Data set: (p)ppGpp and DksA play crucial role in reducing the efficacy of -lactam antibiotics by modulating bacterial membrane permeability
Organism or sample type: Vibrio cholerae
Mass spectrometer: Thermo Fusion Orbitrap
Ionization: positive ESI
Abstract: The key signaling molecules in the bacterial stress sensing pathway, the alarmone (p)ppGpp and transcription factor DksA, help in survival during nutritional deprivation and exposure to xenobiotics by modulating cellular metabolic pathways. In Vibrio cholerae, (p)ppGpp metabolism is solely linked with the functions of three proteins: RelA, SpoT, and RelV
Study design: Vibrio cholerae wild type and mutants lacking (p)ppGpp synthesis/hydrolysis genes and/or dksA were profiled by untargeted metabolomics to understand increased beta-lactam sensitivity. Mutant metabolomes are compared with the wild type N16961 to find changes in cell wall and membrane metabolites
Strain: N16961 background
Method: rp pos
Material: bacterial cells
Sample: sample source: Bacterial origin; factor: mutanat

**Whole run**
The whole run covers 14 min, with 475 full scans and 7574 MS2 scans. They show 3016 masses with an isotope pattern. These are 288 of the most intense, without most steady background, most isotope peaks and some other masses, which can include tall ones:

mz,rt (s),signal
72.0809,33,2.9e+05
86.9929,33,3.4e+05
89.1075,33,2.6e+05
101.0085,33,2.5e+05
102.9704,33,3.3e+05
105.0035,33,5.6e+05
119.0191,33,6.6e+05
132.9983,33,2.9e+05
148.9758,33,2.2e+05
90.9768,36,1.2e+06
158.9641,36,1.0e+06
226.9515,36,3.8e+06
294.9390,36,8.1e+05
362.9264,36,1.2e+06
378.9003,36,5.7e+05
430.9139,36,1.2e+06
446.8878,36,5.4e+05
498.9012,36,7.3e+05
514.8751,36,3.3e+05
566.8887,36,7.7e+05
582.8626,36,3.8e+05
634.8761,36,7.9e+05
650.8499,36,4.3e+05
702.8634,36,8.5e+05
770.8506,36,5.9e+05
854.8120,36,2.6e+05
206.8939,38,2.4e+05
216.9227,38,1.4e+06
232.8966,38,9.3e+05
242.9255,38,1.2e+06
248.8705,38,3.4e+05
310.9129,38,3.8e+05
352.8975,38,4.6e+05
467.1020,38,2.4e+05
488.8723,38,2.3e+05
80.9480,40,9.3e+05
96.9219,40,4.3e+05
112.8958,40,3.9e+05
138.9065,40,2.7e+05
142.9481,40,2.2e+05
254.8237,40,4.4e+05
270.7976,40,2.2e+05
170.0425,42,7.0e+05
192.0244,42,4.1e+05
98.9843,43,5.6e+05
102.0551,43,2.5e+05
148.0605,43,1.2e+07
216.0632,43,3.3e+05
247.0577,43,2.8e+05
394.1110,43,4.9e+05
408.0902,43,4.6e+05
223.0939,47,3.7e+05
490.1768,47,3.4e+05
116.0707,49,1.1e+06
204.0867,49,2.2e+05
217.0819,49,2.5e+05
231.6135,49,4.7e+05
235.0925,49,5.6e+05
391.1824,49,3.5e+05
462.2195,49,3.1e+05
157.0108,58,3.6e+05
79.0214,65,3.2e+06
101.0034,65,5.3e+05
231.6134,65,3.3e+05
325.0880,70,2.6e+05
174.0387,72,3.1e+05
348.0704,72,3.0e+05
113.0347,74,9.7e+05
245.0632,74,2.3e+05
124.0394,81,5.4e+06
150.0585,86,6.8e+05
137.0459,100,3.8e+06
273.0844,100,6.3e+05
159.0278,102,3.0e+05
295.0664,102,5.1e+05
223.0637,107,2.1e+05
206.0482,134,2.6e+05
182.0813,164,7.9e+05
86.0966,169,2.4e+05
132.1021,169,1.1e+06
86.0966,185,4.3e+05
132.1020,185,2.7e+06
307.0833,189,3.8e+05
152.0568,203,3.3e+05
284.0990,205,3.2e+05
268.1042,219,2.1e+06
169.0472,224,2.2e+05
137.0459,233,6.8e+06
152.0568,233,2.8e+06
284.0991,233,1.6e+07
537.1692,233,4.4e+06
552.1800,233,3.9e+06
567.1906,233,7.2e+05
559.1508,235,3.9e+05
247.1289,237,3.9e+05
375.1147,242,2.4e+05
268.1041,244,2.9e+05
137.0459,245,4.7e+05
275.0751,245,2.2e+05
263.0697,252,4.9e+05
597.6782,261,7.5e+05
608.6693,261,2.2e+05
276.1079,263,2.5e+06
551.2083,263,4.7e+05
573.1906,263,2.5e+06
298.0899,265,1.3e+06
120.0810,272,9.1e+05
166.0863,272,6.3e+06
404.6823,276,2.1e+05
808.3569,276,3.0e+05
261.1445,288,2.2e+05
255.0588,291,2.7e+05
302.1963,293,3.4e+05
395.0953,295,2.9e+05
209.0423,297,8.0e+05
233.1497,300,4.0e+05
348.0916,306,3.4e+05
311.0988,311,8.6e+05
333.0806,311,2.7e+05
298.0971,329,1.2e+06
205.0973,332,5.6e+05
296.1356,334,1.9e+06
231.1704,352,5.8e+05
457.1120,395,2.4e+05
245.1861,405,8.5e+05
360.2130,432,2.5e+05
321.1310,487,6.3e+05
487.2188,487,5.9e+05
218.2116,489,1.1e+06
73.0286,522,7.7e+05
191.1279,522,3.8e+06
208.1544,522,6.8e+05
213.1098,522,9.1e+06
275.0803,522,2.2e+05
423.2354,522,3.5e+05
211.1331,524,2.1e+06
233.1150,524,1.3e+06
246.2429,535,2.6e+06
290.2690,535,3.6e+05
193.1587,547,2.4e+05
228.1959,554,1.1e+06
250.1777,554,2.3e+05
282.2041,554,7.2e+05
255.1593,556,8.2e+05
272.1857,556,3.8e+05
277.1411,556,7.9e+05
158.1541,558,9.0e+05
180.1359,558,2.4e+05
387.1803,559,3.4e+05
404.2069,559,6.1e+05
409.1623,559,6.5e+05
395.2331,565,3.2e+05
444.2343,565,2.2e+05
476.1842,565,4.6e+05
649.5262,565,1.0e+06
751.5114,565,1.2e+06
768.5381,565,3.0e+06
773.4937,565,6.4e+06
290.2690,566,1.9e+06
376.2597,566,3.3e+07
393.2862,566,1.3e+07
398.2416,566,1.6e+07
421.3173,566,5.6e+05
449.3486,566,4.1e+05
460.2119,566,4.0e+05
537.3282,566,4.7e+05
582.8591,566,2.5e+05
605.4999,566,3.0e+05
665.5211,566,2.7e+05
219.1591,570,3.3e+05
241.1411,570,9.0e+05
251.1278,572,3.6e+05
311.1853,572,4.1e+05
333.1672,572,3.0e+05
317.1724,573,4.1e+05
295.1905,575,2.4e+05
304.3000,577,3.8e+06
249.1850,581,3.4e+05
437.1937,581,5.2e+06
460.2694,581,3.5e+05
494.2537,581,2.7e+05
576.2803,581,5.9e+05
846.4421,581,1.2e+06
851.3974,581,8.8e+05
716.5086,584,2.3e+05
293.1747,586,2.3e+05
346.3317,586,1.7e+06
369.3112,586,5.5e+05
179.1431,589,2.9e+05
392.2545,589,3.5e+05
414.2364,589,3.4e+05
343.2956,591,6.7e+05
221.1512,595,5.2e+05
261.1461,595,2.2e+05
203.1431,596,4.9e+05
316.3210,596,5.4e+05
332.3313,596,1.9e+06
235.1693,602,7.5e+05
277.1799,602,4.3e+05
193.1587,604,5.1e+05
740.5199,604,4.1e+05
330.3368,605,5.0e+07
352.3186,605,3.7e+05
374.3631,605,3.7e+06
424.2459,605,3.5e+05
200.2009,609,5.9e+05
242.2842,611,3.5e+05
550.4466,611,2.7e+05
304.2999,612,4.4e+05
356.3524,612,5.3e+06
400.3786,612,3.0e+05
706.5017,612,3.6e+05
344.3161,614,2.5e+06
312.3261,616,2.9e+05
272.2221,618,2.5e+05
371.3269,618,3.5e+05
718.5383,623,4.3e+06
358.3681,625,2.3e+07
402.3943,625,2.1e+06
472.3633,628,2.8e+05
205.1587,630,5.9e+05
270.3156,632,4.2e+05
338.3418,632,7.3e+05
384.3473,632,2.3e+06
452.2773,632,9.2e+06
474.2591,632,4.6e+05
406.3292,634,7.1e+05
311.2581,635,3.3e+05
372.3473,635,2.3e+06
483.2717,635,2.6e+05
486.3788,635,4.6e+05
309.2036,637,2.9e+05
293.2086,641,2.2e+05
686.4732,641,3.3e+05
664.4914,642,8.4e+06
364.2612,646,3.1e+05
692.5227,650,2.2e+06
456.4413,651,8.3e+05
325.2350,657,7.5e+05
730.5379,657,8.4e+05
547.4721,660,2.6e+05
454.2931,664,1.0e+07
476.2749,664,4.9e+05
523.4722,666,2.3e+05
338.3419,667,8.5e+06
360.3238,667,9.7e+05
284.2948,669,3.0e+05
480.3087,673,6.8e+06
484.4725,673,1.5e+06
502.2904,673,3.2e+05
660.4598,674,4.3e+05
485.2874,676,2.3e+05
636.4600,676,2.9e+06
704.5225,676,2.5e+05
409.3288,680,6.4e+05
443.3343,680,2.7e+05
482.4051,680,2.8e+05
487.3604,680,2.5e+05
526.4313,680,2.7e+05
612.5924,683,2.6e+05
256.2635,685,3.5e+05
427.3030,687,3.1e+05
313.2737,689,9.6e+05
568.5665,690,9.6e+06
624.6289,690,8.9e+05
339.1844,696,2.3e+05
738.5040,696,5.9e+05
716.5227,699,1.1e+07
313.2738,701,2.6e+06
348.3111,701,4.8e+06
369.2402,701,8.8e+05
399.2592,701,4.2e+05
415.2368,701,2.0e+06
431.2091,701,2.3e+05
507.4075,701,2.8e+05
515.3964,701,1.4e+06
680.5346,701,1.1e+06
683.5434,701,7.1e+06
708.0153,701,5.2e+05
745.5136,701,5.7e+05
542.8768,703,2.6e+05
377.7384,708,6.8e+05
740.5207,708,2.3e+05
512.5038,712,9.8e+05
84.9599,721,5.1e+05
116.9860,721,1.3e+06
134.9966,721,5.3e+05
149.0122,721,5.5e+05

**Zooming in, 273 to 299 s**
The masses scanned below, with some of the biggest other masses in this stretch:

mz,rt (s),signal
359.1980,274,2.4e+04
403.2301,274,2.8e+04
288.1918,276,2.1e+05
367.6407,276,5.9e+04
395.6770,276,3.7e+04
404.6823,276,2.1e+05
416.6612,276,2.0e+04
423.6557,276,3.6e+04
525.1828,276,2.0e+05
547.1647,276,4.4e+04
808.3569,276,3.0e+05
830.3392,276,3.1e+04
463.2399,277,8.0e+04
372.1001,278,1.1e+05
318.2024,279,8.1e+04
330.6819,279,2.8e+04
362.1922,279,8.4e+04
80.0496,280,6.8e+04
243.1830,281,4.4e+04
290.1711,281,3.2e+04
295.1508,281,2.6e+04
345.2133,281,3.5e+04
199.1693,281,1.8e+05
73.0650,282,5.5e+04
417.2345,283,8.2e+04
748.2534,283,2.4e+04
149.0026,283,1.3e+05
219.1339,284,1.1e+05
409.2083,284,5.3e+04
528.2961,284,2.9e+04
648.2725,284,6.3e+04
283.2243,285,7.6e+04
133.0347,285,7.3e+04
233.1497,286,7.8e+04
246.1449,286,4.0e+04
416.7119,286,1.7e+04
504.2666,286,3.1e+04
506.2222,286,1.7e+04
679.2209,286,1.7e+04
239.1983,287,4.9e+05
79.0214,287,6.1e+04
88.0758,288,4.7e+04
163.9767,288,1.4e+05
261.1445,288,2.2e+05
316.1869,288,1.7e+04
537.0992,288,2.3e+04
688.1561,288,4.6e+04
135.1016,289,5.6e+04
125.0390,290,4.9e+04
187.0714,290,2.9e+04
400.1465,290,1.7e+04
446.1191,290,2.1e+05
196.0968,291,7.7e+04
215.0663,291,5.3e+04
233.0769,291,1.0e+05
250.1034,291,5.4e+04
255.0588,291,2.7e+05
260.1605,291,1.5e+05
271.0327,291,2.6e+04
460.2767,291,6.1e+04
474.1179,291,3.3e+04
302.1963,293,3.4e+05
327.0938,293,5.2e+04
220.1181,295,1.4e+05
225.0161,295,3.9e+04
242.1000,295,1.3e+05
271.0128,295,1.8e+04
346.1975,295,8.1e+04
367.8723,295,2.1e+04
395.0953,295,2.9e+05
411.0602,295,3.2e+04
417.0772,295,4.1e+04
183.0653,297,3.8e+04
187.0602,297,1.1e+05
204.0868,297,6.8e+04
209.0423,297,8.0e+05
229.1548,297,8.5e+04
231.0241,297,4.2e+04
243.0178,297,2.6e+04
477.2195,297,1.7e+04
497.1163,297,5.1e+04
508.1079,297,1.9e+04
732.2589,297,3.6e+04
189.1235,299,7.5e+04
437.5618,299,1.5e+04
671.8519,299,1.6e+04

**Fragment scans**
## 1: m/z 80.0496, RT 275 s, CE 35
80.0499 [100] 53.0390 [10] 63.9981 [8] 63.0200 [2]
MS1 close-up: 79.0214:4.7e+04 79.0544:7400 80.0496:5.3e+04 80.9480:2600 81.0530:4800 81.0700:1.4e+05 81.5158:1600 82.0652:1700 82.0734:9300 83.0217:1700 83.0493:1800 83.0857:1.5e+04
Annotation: Best ion formula, uncertain: C5H6N+.

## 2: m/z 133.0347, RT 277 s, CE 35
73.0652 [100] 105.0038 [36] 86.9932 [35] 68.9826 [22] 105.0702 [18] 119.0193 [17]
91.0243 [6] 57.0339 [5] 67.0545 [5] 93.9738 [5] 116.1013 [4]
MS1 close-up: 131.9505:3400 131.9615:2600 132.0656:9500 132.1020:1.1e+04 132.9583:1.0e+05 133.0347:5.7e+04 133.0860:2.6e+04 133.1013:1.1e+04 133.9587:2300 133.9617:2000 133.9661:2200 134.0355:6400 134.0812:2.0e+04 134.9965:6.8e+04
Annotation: Probably not a sample metabolite as such: magnesium adduct ion, MgC3H9O4+. The spectrum may be mixed.

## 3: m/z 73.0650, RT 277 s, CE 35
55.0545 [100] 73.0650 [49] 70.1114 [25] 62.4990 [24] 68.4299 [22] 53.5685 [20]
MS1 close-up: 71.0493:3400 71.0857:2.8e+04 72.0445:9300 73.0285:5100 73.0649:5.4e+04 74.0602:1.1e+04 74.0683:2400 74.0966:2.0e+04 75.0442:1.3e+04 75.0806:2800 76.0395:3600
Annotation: Likely formula C4H8O ([M+H]+, ion C4H9O+). This scan alone may not settle the call.
Annotated peaks: 55.0545 = C4H7+ (H2O lost); 73.0650 = precursor
Chance of each structure for C4H8O [M+H]+: 0.23 2-methylpropanal, CC(C)C=O; 0.22 Butanal, CCCC=O; 0.08 Cyclobutanol, OC1CCC1; 0.07 Butanone, CCC(C)=O; 0.40 not listed

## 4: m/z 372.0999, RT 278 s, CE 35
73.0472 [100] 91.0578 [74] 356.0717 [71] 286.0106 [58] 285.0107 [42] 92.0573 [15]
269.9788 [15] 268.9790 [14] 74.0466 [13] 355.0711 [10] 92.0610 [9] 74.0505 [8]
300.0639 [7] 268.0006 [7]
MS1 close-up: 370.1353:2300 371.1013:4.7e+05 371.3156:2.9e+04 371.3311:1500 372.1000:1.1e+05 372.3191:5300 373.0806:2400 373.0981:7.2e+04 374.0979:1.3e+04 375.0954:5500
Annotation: No formula scored well. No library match.

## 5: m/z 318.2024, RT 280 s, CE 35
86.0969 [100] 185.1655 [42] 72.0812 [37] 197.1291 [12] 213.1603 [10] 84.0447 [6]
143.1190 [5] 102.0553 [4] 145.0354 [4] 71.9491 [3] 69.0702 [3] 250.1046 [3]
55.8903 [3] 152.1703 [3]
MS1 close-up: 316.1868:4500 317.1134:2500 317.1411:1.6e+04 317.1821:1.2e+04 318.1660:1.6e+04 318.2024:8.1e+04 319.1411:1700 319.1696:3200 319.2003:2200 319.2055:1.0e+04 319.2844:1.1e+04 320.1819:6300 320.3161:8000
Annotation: Likely formula C14H27N3O5 ([M+H]+, ion C14H28N3O5+).
Annotated peaks: 72.0812 = C4H10N+; 84.0447 = C4H6NO+; 86.0969 = C5H12N+; 102.0553 = C4H8NO2+; 143.1190 = C7H15N2O+ (C7H13NO4 lost); 185.1655 = C10H21N2O+ (C4H7NO4 lost); 197.1291 = C10H17N2O2+ (C4H11NO3 lost); 213.1603 = C11H21N2O2+ (C3H7NO3 lost)
Chance of each structure for C14H27N3O5 [M+H]+: 0.13 Val-Ile-Ser, CCC(C)C(NC(=O)C(N)C(C)C)C(=O)NC(CO)C(=O)O; 0.06 Val-Leu-Ser, CC(C)CC(NC(=O)C(N)C(C)C)C(=O)NC(CO)C(=O)O; 0.06 Ile-Val-Ser, CCC(C)C(N)C(=O)NC(C(=O)NC(CO)C(=O)O)C(C)C; 0.03 Leu-Val-Ser, CC(C)CC(N)C(=O)NC(C(=O)NC(CO)C(=O)O)C(C)C; 0.72 not listed

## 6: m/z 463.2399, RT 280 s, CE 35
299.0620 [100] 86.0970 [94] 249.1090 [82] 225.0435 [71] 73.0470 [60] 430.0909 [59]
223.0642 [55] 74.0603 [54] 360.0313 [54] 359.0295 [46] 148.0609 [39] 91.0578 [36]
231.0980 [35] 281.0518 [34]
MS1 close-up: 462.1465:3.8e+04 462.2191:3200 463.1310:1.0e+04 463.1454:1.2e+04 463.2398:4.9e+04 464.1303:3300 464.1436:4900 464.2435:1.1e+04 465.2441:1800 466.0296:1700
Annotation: Small ions: 86.0970 C5H12N+, 74.0603 C3H8NO+. Possible markers: 86.0970 (leucine or isoleucine immonium). No formula scored well. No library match.

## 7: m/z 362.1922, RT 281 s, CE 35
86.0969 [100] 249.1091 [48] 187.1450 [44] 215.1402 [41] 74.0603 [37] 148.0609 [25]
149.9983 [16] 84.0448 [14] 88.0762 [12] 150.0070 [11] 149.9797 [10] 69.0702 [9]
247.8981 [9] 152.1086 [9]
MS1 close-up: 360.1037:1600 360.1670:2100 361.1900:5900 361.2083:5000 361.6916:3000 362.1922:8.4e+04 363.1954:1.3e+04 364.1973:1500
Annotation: [M+H]+ of C15H27N3O7; a weak lead is Thr-Ile-Glu, CCC(C)C(NC(=O)C(N)C(C)O)C(=O)NC(CCC(=O)O)C(=O)O or something close to it.
Annotated peaks: 69.0702 = C5H9+; 74.0603 = C3H8NO+; 84.0448 = C4H6NO+; 86.0969 = C5H12N+; 88.0762 = C4H10NO+; 148.0609 = C5H10NO4+; 152.1086 = C9H14NO+; 187.1450 = C9H19N2O2+ (C6H9NO5 lost); 215.1402 = C10H19N2O3+ (C5H9NO4 lost); 249.1091 = C9H17N2O6+ (C6H11NO lost)

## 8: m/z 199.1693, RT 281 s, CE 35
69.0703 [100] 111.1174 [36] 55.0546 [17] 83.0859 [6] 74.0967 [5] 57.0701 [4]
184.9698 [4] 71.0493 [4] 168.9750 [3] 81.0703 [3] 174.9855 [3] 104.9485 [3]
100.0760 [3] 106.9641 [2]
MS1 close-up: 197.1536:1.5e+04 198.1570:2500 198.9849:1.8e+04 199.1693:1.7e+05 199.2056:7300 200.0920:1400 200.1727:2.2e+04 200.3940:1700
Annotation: Likely formula C12H22O2 ([M+H]+, ion C12H23O2+).
Annotated peaks: 55.0546 = C4H7+ (C8H16O2 lost); 57.0701 = C4H9+ (C8H14O2 lost); 69.0703 = C5H9+ (C7H14O2 lost); 83.0859 = C6H11+ (C6H12O2 lost); 111.1174 = C8H15+ (C4H8O2 lost)

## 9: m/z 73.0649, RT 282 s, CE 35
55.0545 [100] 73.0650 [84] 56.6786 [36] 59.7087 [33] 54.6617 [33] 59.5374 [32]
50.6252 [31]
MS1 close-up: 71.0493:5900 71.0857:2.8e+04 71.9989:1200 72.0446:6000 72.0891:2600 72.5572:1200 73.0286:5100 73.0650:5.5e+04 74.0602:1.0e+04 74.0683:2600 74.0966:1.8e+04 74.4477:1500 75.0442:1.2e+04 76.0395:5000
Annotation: The ion is C4H9O+. This scan alone may not settle the call.

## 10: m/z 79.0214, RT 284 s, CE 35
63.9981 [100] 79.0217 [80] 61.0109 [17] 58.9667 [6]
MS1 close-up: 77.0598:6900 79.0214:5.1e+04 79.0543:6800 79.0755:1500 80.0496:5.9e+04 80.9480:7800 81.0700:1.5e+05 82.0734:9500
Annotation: [M+H]+ of C2H6OS; a weak lead is Dimethyl sulfoxide, C[S+](C)[O-] or something close to it.
Annotated peaks: 61.0109 = C2H5S+ (H2O lost); 79.0217 = precursor
Chance of each structure for C2H6OS [M+H]+: 0.47 Dimethyl sulfoxide, C[S+](C)[O-]; 0.17 2-Mercaptoethanol, OCCS; 0.05 1-sulfanylethanol, CC(O)S; 0.31 not listed

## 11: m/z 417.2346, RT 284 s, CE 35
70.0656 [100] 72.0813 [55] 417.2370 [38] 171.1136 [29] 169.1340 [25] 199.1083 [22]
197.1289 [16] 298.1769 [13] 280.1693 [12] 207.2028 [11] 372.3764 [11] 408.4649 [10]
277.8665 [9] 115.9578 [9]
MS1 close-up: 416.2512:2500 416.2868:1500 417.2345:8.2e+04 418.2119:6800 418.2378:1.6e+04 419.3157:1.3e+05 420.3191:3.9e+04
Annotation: Likely formula C18H32N4O7 ([M+H]+, ion C18H33N4O7+).
Annotated peaks: 70.0656 = C4H8N+; 72.0813 = C4H10N+; 169.1340 = C9H17N2O+; 171.1136 = C8H15N2O2+; 197.1289 = C10H17N2O2+; 199.1083 = C9H15N2O3+; 280.1693 = C17H20N4+•; 298.1769 = C14H24N3O4+ (C4H9NO3 lost); 417.2370 = precursor
Chance of each structure for C18H32N4O7 [M+H]+: 0.08 CC(C)C(NC(=O)C1CCCN1C(=O)C(N)C(C)O)C(=O)NC(C(=O)O)C(C)O (in silico); 0.06 CC(C)C(N)C(=O)N1CCCC1C(=O)NC(C(=O)NC(C(=O)O)C(C)O)C(C)O (in silico); 0.86 not listed

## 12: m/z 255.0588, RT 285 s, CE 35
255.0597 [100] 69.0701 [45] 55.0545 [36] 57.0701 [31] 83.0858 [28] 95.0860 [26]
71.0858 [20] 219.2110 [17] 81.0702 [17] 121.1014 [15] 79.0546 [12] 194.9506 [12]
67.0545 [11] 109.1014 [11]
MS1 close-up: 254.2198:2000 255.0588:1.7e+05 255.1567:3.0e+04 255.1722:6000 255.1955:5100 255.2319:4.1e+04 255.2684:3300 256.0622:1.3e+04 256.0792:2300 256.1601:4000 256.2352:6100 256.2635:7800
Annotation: The ion is C8H12N2NaO6+. Class: Carboxylic acids and derivatives. This ion alone may not settle the call.
Annotated peaks: 55.0545 = C4H7+; 57.0701 = C4H9+ (C4H3N2NaO6 lost); 67.0545 = C5H7+ (C3H5N2NaO6 lost); 69.0701 = C5H9+ (C3H3N2NaO6 lost); 71.0858 = C5H11+ (C3HN2NaO6 lost); 79.0546 = C6H7+ (C2H5N2NaO6 lost); 81.0702 = C6H9+ (C2H3N2NaO6 lost); 83.0858 = C6H11+ (C2HN2NaO6 lost); 95.0860 = C7H11+ (CHN2NaO6 lost); 255.0597 = precursor

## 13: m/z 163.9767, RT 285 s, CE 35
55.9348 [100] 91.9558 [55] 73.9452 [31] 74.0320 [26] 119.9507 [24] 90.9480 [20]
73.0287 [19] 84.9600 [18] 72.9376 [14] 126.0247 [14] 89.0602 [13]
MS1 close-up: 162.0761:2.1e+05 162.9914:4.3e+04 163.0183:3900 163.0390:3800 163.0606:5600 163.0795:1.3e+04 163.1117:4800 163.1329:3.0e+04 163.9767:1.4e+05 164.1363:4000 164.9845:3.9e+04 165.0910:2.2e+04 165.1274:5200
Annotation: Reads as inorganic or metal-containing ion.

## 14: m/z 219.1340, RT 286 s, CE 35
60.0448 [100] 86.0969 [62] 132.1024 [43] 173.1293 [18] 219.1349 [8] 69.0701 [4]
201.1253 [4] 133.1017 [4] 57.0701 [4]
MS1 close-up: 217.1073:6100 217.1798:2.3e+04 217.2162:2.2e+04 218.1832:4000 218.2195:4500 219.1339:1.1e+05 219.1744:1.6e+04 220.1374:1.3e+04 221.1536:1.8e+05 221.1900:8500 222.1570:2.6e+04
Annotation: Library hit: Serylleucine; C9H18N2O4; [M+H]+; C(=O)(O)C(CC(C)C)NC(=O)C(N)CO. Regioisomers cannot be ruled out by MS2.
Annotated peaks: 60.0448 = C2H6NO+ (C7H13NO3 lost); 86.0969 = C5H12N+ (C4H7NO4 lost); 132.1024 = C6H14NO2+ (C3H5NO2 lost); 173.1293 = C8H17N2O2+ (CH2O2 lost); 201.1253 = C9H17N2O3+ (H2O lost); 219.1349 = precursor

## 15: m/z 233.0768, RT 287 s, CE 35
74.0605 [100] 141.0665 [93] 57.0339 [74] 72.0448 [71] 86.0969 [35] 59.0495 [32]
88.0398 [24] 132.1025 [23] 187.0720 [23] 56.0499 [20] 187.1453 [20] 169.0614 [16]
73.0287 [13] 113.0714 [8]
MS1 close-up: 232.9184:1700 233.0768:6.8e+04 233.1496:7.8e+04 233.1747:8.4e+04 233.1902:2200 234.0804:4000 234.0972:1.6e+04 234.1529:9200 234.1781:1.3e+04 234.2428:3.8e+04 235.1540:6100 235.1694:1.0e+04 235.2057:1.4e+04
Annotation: Appears at about the same time as scan 12, and together they fit one molecule, C8H12N2O6, as [M+Na]+ there and [M+H]+ here. That would make the ion C8H13N2O6+.
Annotated peaks: 56.0499 = C3H6N+ (C5H7NO6 lost); 57.0339 = C3H5O+ (C5H8N2O5 lost); 59.0495 = C3H7O+ (C5H6N2O5 lost); 72.0448 = C3H6NO+ (C5H7NO5 lost); 73.0287 = C3H5O2+ (C5H8N2O4 lost); 74.0605 = C3H8NO+ (C5H5NO5 lost); 86.0969 = C5H12N+ (C3HNO6 lost); 88.0398 = C3H6NO2+ (C5H7NO4 lost); 113.0714 = C5H9N2O+ (C3H4O5 lost); 141.0665 = C6H9N2O2+ (C2H4O4 lost); 169.0614 = C7H9N2O3+ (CH2O2 + H2O lost); 187.0720 = C7H11N2O4+ (CH2O2 lost)
Chance of each structure for C8H12N2O6 [M+H]+: 0.18 CC(NC(=O)C(=O)NC(C)C(=O)O)C(=O)O; 0.82 not listed

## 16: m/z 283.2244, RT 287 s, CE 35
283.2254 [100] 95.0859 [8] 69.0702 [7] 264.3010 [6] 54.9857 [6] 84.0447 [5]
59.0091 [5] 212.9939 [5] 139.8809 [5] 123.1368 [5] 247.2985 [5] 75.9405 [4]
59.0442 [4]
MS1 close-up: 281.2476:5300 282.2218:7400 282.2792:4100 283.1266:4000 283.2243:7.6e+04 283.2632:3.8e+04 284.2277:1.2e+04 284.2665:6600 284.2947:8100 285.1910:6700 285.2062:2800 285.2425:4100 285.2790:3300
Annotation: The ion is C15H32NaO3+. This ion alone may not settle the call.

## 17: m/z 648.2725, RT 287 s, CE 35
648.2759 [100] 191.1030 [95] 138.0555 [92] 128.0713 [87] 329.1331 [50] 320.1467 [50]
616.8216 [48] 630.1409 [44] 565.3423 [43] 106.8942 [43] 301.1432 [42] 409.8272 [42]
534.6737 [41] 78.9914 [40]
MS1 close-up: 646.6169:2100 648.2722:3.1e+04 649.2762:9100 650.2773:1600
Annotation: Best ion formula, uncertain: C26H42N5O14+. This scan alone may not settle the call.

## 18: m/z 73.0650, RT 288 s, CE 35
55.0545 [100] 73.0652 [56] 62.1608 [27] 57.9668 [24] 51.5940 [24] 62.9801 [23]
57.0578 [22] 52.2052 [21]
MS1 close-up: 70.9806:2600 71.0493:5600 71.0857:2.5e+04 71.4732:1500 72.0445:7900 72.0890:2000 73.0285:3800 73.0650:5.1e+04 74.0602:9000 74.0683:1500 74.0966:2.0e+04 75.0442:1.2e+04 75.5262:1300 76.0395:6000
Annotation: Likely formula C4H8O ([M+H]+, ion C4H9O+).

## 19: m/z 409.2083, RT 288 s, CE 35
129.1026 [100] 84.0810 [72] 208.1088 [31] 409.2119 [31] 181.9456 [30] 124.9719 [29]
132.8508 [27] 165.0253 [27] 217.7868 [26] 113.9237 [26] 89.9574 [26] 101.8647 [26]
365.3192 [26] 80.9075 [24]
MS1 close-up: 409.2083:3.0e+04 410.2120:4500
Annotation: The ion is C19H29N4O6+. This scan alone may not settle the call. Much of the strong signal is not assigned to this ion.

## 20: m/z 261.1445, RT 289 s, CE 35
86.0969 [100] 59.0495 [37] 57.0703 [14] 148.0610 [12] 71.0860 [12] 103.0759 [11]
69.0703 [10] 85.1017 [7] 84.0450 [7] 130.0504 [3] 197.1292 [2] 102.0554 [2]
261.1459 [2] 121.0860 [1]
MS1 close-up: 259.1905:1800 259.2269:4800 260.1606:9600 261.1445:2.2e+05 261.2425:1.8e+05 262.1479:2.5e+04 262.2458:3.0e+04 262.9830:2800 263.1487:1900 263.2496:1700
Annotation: Likely formula C11H20N2O5 ([M+H]+, ion C11H21N2O5+). Class: Carboxylic acids and derivatives.
Annotated peaks: 57.0703 = C4H9+; 59.0495 = C3H7O+; 69.0703 = C5H9+ (C6H12N2O5 lost); 71.0860 = C5H11+ (C6H10N2O5 lost); 84.0450 = C4H6NO+ (C7H15NO4 lost); 85.1017 = C6H13+ (C5H8N2O5 lost); 86.0969 = C5H12N+ (C6H9NO5 lost); 103.0759 = C5H11O2+ (C6H10N2O3 lost); 148.0610 = C5H10NO4+ (C6H11NO lost); 261.1459 = precursor
Chance of each structure for C11H20N2O5 [M+H]+: 0.15 Isoleucylglutamate, CCC(C)C(N)C(=O)NC(CCC(=O)O)C(=O)O; 0.14 Leu-Glu, CC(C)CC(N)C(=O)NC(CCC(=O)O)C(=O)O; 0.71 not listed

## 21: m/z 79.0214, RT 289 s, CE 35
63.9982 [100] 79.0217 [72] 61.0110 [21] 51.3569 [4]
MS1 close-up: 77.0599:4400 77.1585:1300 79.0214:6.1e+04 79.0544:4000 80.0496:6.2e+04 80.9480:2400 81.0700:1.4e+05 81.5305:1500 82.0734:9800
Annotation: Dimethyl sulfoxide, C[S+](C)[O-]; C2H6OS, [M+H]+. No standard was run.
Annotated peaks: 61.0110 = C2H5S+ (H2O lost); 79.0217 = precursor
Chance of each structure for C2H6OS [M+H]+: 0.90 Dimethyl sulfoxide, C[S+](C)[O-]; 0.10 not listed

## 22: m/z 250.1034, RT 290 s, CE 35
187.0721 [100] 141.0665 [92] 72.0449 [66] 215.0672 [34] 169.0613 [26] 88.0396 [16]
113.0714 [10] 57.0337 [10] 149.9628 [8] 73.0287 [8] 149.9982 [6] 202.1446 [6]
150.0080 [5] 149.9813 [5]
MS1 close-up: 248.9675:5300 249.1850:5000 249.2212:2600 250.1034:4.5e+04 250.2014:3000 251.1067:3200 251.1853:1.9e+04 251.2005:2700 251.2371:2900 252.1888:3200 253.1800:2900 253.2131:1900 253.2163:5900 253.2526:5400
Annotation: Elutes with scan 12, and together they fit one molecule, C8H12N2O6, as [M+Na]+ there and [M+NH4]+ here. Tentatively CC(NC(=O)C(=O)NC(C)C(=O)O)C(=O)O (C8H12N2O6, [M+NH4]+). Class: Carboxylic acids and derivatives.
Annotated peaks: 57.0337 = C3H5O+ (C5H11N3O5 lost); 72.0449 = C3H6NO+ (C5H10N2O5 lost); 73.0287 = C3H5O2+ (C5H11N3O4 lost); 88.0396 = C3H6NO2+ (C5H10N2O4 lost); 113.0714 = C5H9N2O+ (C3H7NO5 lost); 141.0665 = C6H9N2O2+ (C2H7NO4 lost); 169.0613 = C7H9N2O3+; 187.0721 = C7H11N2O4+ (CH5NO2 lost); 215.0672 = C8H11N2O5+ (H2O + NH3 lost)
Chance of each structure for C8H12N2O6 [M+NH4]+: 0.64 CC(NC(=O)C(=O)NC(C)C(=O)O)C(=O)O; 0.36 not listed

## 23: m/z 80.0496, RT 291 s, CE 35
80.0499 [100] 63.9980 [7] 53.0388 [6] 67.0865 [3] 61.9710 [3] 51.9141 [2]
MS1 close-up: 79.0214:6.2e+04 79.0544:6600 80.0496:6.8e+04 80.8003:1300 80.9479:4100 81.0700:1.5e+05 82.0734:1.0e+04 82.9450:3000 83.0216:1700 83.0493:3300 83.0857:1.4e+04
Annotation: Best ion formula, uncertain: C5H6N+.

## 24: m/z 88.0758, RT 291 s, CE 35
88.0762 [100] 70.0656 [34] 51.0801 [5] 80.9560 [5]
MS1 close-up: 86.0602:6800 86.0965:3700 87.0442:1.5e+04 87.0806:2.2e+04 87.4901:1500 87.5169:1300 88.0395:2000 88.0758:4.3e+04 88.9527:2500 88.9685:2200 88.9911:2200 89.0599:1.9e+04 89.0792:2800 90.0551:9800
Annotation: Likely formula C4H9NO ([M+H]+, ion C4H10NO+).
Annotated peaks: 70.0656 = C4H8N+ (H2O lost); 88.0762 = precursor
Chance of each structure for C4H9NO [M+H]+: 0.26 2-(1-Aziridinyl)ethanol, OCCN1CC1; 0.05 (1-methylaziridin-2-yl)methanol, CN1CC1CO; 0.04 1-(methylamino)prop-2-en-1-ol, C=CC(O)NC; 0.65 not listed

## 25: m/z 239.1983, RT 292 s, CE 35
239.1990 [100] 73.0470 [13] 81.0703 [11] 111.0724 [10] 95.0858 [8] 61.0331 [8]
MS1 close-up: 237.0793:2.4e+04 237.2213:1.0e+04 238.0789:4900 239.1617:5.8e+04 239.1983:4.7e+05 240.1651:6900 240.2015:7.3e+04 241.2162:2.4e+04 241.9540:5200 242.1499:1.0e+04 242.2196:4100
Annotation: Reads as siloxane background ion. This scan alone may not settle the call.

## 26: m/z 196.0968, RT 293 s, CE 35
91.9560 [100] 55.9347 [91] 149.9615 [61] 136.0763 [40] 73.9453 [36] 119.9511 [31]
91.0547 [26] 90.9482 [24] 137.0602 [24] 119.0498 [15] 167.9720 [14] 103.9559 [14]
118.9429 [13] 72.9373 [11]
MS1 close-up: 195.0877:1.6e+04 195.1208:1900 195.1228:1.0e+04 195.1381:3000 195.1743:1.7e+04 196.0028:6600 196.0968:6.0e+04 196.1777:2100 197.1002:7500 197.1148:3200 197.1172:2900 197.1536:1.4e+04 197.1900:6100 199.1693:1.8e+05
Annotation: The ion is C10H14NO3+. Much of the strong signal is not assigned to this ion.

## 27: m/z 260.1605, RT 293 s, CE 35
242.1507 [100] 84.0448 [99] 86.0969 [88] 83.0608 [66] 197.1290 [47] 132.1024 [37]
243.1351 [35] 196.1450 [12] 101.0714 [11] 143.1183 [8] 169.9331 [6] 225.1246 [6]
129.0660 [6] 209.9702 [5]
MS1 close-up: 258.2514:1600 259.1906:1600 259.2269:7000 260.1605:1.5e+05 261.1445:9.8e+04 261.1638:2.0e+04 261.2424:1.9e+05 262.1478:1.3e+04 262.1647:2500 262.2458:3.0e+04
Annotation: Likely formula C11H21N3O4 ([M+H]+, ion C11H22N3O4+).
Annotated peaks: 83.0608 = C4H7N2+ (C7H15NO4 lost); 84.0448 = C4H6NO+ (C7H16N2O3 lost); 86.0969 = C5H12N+ (C6H10N2O4 lost); 101.0714 = C4H9N2O+ (C7H13NO3 lost); 129.0660 = C5H9N2O2+ (C6H13NO2 lost); 132.1024 = C6H14NO2+ (C5H8N2O2 lost); 143.1183 = C7H15N2O+ (C4H7NO3 lost); 196.1450 = C10H18N3O+ (CH2O2 + H2O lost); 197.1290 = C10H17N2O2+ (CH5NO2 lost); 225.1246 = C11H17N2O3+ (H2O + NH3 lost); 242.1507 = C11H20N3O3+ (H2O lost); 243.1351 = C11H19N2O4+ (NH3 lost)
Chance of each structure for C11H21N3O4 [M+H]+: 0.10 Gln-Ile, CCC(C)C(NC(=O)C(N)CCC(N)=O)C(=O)O; 0.06 Gln-Leu, CC(C)CC(NC(=O)C(N)CCC(N)=O)C(=O)O; 0.84 not listed

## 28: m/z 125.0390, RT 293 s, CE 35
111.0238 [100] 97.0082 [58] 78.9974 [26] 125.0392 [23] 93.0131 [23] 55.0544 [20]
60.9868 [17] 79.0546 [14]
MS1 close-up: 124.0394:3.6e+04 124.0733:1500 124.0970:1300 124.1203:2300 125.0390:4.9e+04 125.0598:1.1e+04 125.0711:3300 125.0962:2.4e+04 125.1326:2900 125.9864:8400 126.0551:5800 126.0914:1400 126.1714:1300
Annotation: Probably not a sample metabolite as such: aluminium adduct ion, AlC2H10O4+.

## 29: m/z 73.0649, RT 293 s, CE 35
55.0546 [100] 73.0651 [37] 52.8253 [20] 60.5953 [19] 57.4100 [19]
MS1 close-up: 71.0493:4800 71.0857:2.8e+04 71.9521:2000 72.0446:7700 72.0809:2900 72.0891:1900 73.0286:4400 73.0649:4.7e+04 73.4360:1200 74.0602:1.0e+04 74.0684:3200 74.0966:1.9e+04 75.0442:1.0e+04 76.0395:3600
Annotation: Likely formula C4H8O ([M+H]+, ion C4H9O+). This scan alone may not settle the call.
Annotated peaks: 55.0546 = C4H7+ (H2O lost); 73.0651 = precursor
Chance of each structure for C4H8O [M+H]+: 0.23 2-methylpropanal, CC(C)C=O; 0.12 3-Buten-1-ol, C=CCCO; 0.09 Cyclobutanol, OC1CCC1; 0.07 Butanone, CCC(C)=O; 0.03 Cyclopropylmethanol, OCC1CC1; 0.46 not listed

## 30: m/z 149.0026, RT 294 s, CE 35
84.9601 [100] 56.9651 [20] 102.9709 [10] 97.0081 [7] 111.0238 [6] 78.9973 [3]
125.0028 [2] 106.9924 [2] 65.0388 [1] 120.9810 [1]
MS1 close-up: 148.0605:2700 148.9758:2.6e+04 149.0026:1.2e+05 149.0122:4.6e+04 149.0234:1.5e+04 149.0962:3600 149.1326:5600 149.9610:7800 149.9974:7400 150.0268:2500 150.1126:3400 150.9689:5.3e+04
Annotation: Probably not a sample metabolite as such: calcium adduct ion, CaC5H5N2O+.

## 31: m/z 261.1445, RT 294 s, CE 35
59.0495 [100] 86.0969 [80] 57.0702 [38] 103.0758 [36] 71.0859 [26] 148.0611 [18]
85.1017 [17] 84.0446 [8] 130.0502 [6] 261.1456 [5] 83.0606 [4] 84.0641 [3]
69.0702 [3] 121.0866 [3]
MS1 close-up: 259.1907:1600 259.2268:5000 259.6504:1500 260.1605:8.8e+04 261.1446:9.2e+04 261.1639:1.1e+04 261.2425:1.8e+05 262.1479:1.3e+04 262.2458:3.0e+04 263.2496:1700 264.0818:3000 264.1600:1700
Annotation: Likely formula C11H20N2O5 ([M+H]+, ion C11H21N2O5+). The spectrum may be mixed.
Annotated peaks: 57.0702 = C4H9+; 59.0495 = C3H7O+; 71.0859 = C5H11+ (C6H10N2O5 lost); 84.0446 = C4H6NO+ (C7H15NO4 lost); 85.1017 = C6H13+ (C5H8N2O5 lost); 86.0969 = C5H12N+ (C6H9NO5 lost); 103.0758 = C5H11O2+ (C6H10N2O3 lost); 130.0502 = C5H8NO3+ (C6H13NO2 lost); 148.0611 = C5H10NO4+ (C6H11NO lost); 261.1456 = precursor
Chance of each structure for C11H20N2O5 [M+H]+: 0.15 Isoleucylglutamate, CCC(C)C(N)C(=O)NC(CCC(=O)O)C(=O)O; 0.14 Leu-Glu, CC(C)CC(N)C(=O)NC(CCC(=O)O)C(=O)O; 0.71 not listed

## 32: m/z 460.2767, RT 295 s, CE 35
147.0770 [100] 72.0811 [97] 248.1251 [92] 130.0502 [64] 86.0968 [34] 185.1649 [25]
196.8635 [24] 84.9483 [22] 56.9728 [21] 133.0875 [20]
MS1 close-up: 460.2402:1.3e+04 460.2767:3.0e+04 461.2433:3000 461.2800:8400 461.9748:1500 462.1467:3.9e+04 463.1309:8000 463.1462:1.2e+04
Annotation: The ion is C20H38N5O7+.
Annotated peaks: 72.0811 = C4H10N+; 86.0968 = C5H12N+; 130.0502 = C5H8NO3+; 133.0875 = C6H13O3+; 147.0770 = C5H11N2O3+; 185.1649 = C10H21N2O+; 248.1251 = C9H18N3O5+

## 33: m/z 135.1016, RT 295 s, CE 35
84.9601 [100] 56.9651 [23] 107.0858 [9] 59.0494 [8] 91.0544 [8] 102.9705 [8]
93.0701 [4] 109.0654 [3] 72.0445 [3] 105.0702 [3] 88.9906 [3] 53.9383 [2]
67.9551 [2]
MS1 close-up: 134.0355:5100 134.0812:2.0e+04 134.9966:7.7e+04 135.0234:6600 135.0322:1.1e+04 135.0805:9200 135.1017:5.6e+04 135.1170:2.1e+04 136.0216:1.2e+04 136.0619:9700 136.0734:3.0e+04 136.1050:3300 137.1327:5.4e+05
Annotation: Best ion formula, uncertain: C6H15O3+. Much of the strong signal is not assigned to this ion. The spectrum may be mixed.

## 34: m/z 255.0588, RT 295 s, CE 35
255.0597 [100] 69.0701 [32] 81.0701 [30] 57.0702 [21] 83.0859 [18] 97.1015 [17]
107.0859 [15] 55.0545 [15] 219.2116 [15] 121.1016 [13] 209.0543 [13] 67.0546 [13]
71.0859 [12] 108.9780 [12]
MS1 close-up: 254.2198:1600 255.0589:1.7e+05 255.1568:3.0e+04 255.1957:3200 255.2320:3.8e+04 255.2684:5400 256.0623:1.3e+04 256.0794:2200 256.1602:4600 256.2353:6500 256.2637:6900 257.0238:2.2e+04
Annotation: Comes out with scan 22, and together they fit one molecule, C8H12N2O6, as [M+NH4]+ there and [M+Na]+ here. Tentatively CC(NC(=O)C(=O)NC(C)C(=O)O)C(=O)O (C8H12N2O6, [M+Na]+). This ion alone may not settle the call.
Annotated peaks: 55.0545 = C4H7+; 57.0702 = C4H9+ (C4H3N2NaO6 lost); 67.0546 = C5H7+ (C3H5N2NaO6 lost); 69.0701 = C5H9+ (C3H3N2NaO6 lost); 71.0859 = C5H11+ (C3HN2NaO6 lost); 81.0701 = C6H9+ (C2H3N2NaO6 lost); 83.0859 = C6H11+ (C2HN2NaO6 lost); 209.0543 = C7H10N2NaO4+ (CH2O2 lost); 255.0597 = precursor

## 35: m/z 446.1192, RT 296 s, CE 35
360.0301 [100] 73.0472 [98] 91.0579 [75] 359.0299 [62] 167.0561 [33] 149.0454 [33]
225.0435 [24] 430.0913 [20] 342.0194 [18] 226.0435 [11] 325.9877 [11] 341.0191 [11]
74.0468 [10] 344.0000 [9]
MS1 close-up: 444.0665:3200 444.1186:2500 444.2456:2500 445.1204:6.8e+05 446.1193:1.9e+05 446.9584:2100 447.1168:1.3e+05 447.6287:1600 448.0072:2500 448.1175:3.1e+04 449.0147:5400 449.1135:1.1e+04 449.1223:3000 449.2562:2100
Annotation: Reads as siloxane background ion.

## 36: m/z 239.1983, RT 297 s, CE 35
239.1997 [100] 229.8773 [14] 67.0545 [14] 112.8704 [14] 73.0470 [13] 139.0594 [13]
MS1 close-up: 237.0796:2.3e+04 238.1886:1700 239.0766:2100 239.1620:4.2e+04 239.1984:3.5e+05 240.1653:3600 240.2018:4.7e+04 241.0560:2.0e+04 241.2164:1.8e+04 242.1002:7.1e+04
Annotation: Reads as siloxane background ion. This scan alone may not settle the call.

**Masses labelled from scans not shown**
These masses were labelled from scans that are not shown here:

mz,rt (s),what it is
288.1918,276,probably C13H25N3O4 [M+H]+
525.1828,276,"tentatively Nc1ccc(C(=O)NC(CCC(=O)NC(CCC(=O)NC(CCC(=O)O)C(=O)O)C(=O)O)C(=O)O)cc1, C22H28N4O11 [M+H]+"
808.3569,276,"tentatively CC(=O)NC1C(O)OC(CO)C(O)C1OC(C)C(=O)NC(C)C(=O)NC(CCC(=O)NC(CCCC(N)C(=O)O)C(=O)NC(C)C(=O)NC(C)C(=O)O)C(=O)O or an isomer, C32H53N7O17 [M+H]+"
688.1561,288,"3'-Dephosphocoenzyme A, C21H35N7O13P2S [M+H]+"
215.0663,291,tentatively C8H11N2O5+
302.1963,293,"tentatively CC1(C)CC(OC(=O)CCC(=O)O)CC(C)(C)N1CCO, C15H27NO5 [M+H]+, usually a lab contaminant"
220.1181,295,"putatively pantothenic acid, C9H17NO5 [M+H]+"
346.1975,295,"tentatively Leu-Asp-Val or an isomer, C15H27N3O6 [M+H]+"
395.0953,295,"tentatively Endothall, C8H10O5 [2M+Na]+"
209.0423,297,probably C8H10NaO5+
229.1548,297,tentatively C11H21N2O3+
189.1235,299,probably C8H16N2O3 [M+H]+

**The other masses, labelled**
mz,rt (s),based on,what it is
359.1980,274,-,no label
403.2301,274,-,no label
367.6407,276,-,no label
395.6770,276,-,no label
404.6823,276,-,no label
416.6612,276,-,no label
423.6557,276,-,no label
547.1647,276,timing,probably [M+Na]+ of the molecule that gives 525.1828 (C22H28N4O11)
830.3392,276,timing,probably [M+Na]+ of the molecule that gives 808.3569 (C32H53N7O17)
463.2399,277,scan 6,no label
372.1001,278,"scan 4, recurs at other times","no label (perhaps background, or a peak's tail)"
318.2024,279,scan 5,probably C14H27N3O5 [M+H]+
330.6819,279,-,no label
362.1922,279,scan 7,"tentatively Thr-Ile-Glu or an isomer, C15H27N3O7 [M+H]+"
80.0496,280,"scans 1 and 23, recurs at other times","tentatively C5H6N+ (perhaps background, or a peak's tail)"
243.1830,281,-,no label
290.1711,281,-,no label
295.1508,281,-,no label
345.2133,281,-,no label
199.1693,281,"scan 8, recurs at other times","probably C12H22O2 [M+H]+ (perhaps background, or a peak's tail)"
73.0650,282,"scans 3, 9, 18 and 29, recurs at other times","probably C4H8O [M+H]+ (perhaps background, or a peak's tail)"
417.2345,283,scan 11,probably C18H32N4O7 [M+H]+
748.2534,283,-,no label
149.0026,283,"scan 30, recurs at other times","probably a calcium adduct ion (perhaps background, or a peak's tail)"
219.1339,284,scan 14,"putatively Serylleucine or an isomer, C9H18N2O4 [M+H]+"
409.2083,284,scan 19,probably C19H29N4O6+ (the spectrum may be mixed)
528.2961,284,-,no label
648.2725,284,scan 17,tentatively C26H42N5O14+
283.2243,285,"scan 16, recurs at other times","probably C15H32NaO3+ (perhaps background, or a peak's tail)"
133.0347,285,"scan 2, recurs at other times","probably a magnesium adduct ion (perhaps background, or a peak's tail)"
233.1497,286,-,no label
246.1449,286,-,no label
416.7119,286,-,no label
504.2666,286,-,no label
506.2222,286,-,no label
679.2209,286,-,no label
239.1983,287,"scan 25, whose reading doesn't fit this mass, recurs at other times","no label (perhaps background, or a peak's tail)"
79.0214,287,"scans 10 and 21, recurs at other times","Dimethyl sulfoxide, C2H6OS [M+H]+, usually a lab contaminant (perhaps background, or a peak's tail)"
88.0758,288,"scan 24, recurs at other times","probably C4H9NO [M+H]+ (perhaps background, or a peak's tail)"
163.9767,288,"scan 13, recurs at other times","probably an inorganic or metal-containing ion (perhaps background, or a peak's tail)"
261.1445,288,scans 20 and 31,probably C11H20N2O5 [M+H]+
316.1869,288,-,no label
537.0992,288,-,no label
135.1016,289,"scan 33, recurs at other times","tentatively C6H15O3+ (the spectrum may be mixed) (perhaps background, or a peak's tail)"
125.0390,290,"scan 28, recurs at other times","probably an aluminium adduct ion (perhaps background, or a peak's tail)"
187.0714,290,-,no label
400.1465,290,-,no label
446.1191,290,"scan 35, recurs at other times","probably a siloxane background ion (perhaps background, or a peak's tail)"
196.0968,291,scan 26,probably C10H14NO3+ (the spectrum may be mixed)
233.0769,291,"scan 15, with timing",probably [M+H]+ of the molecule that gives 255.0588 (tentatively CC(NC(=O)C(=O)NC(C)C(=O)O)C(=O)O)
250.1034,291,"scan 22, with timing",probably [M+NH4]+ of the molecule that gives 255.0588 (tentatively CC(NC(=O)C(=O)NC(C)C(=O)O)C(=O)O)
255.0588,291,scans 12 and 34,"tentatively CC(NC(=O)C(=O)NC(C)C(=O)O)C(=O)O, C8H12N2O6 [M+Na]+"
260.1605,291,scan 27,probably C11H21N3O4 [M+H]+
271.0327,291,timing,probably [M+K]+ of the molecule that gives 255.0588 (tentatively CC(NC(=O)C(=O)NC(C)C(=O)O)C(=O)O)
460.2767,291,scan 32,C20H38N5O7+
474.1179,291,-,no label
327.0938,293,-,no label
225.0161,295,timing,probably [M+K]+ of the molecule that gives 395.0953 (tentatively Endothall)
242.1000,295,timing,probably [M+Na]+ of the molecule that gives 220.1181 (putatively pantothenic acid)
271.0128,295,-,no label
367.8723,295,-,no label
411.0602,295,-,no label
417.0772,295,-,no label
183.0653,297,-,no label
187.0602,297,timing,probably [M+H]+ of the molecule that gives 209.0423 (C8H10O5)
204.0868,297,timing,probably [M+NH4]+ of the molecule that gives 209.0423 (C8H10O5)
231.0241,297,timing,probably [M+2Na-H]+ of the molecule that gives 209.0423 (C8H10O5)
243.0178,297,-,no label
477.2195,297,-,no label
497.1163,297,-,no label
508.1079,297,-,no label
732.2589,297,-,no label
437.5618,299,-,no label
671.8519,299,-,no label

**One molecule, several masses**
- At 276 s, 2 masses probably come from one molecule, tentatively CC(=O)NC1C(O)OC(CO)C(O)C1OC(C)C(=O)NC(C)C(=O)NC(CCC(=O)NC(CCCC(N)C(=O)O)C(=O)NC(C)C(=O)NC(C)C(=O)O)C(=O)O or an isomer (C32H53N7O17): 808.3569 [M+H]+ and 830.3392 [M+Na]+.
- At 276 s, 2 masses probably come from one molecule, tentatively Nc1ccc(C(=O)NC(CCC(=O)NC(CCC(=O)NC(CCC(=O)O)C(=O)O)C(=O)O)C(=O)O)cc1 (C22H28N4O11): 525.1828 [M+H]+ and 547.1647 [M+Na]+.
- At 291 s, 4 masses probably come from one molecule, tentatively CC(NC(=O)C(=O)NC(C)C(=O)O)C(=O)O (C8H12N2O6): 255.0588 [M+Na]+, 233.0769 [M+H]+, 250.1034 [M+NH4]+ and 271.0327 [M+K]+.
- At 295 s, 2 masses probably come from one molecule, putatively pantothenic acid (C9H17NO5): 220.1181 [M+H]+ and 242.1000 [M+Na]+.
- At 295 s, 2 masses probably come from one molecule, tentatively Endothall (C8H10O5): 395.0953 [2M+Na]+ and 225.0161 [M+K]+.
- At 297 s, 4 masses probably come from one molecule, C8H10O5: 209.0423 [M+Na]+, 187.0602 [M+H]+, 204.0868 [M+NH4]+ and 231.0241 [M+2Na-H]+.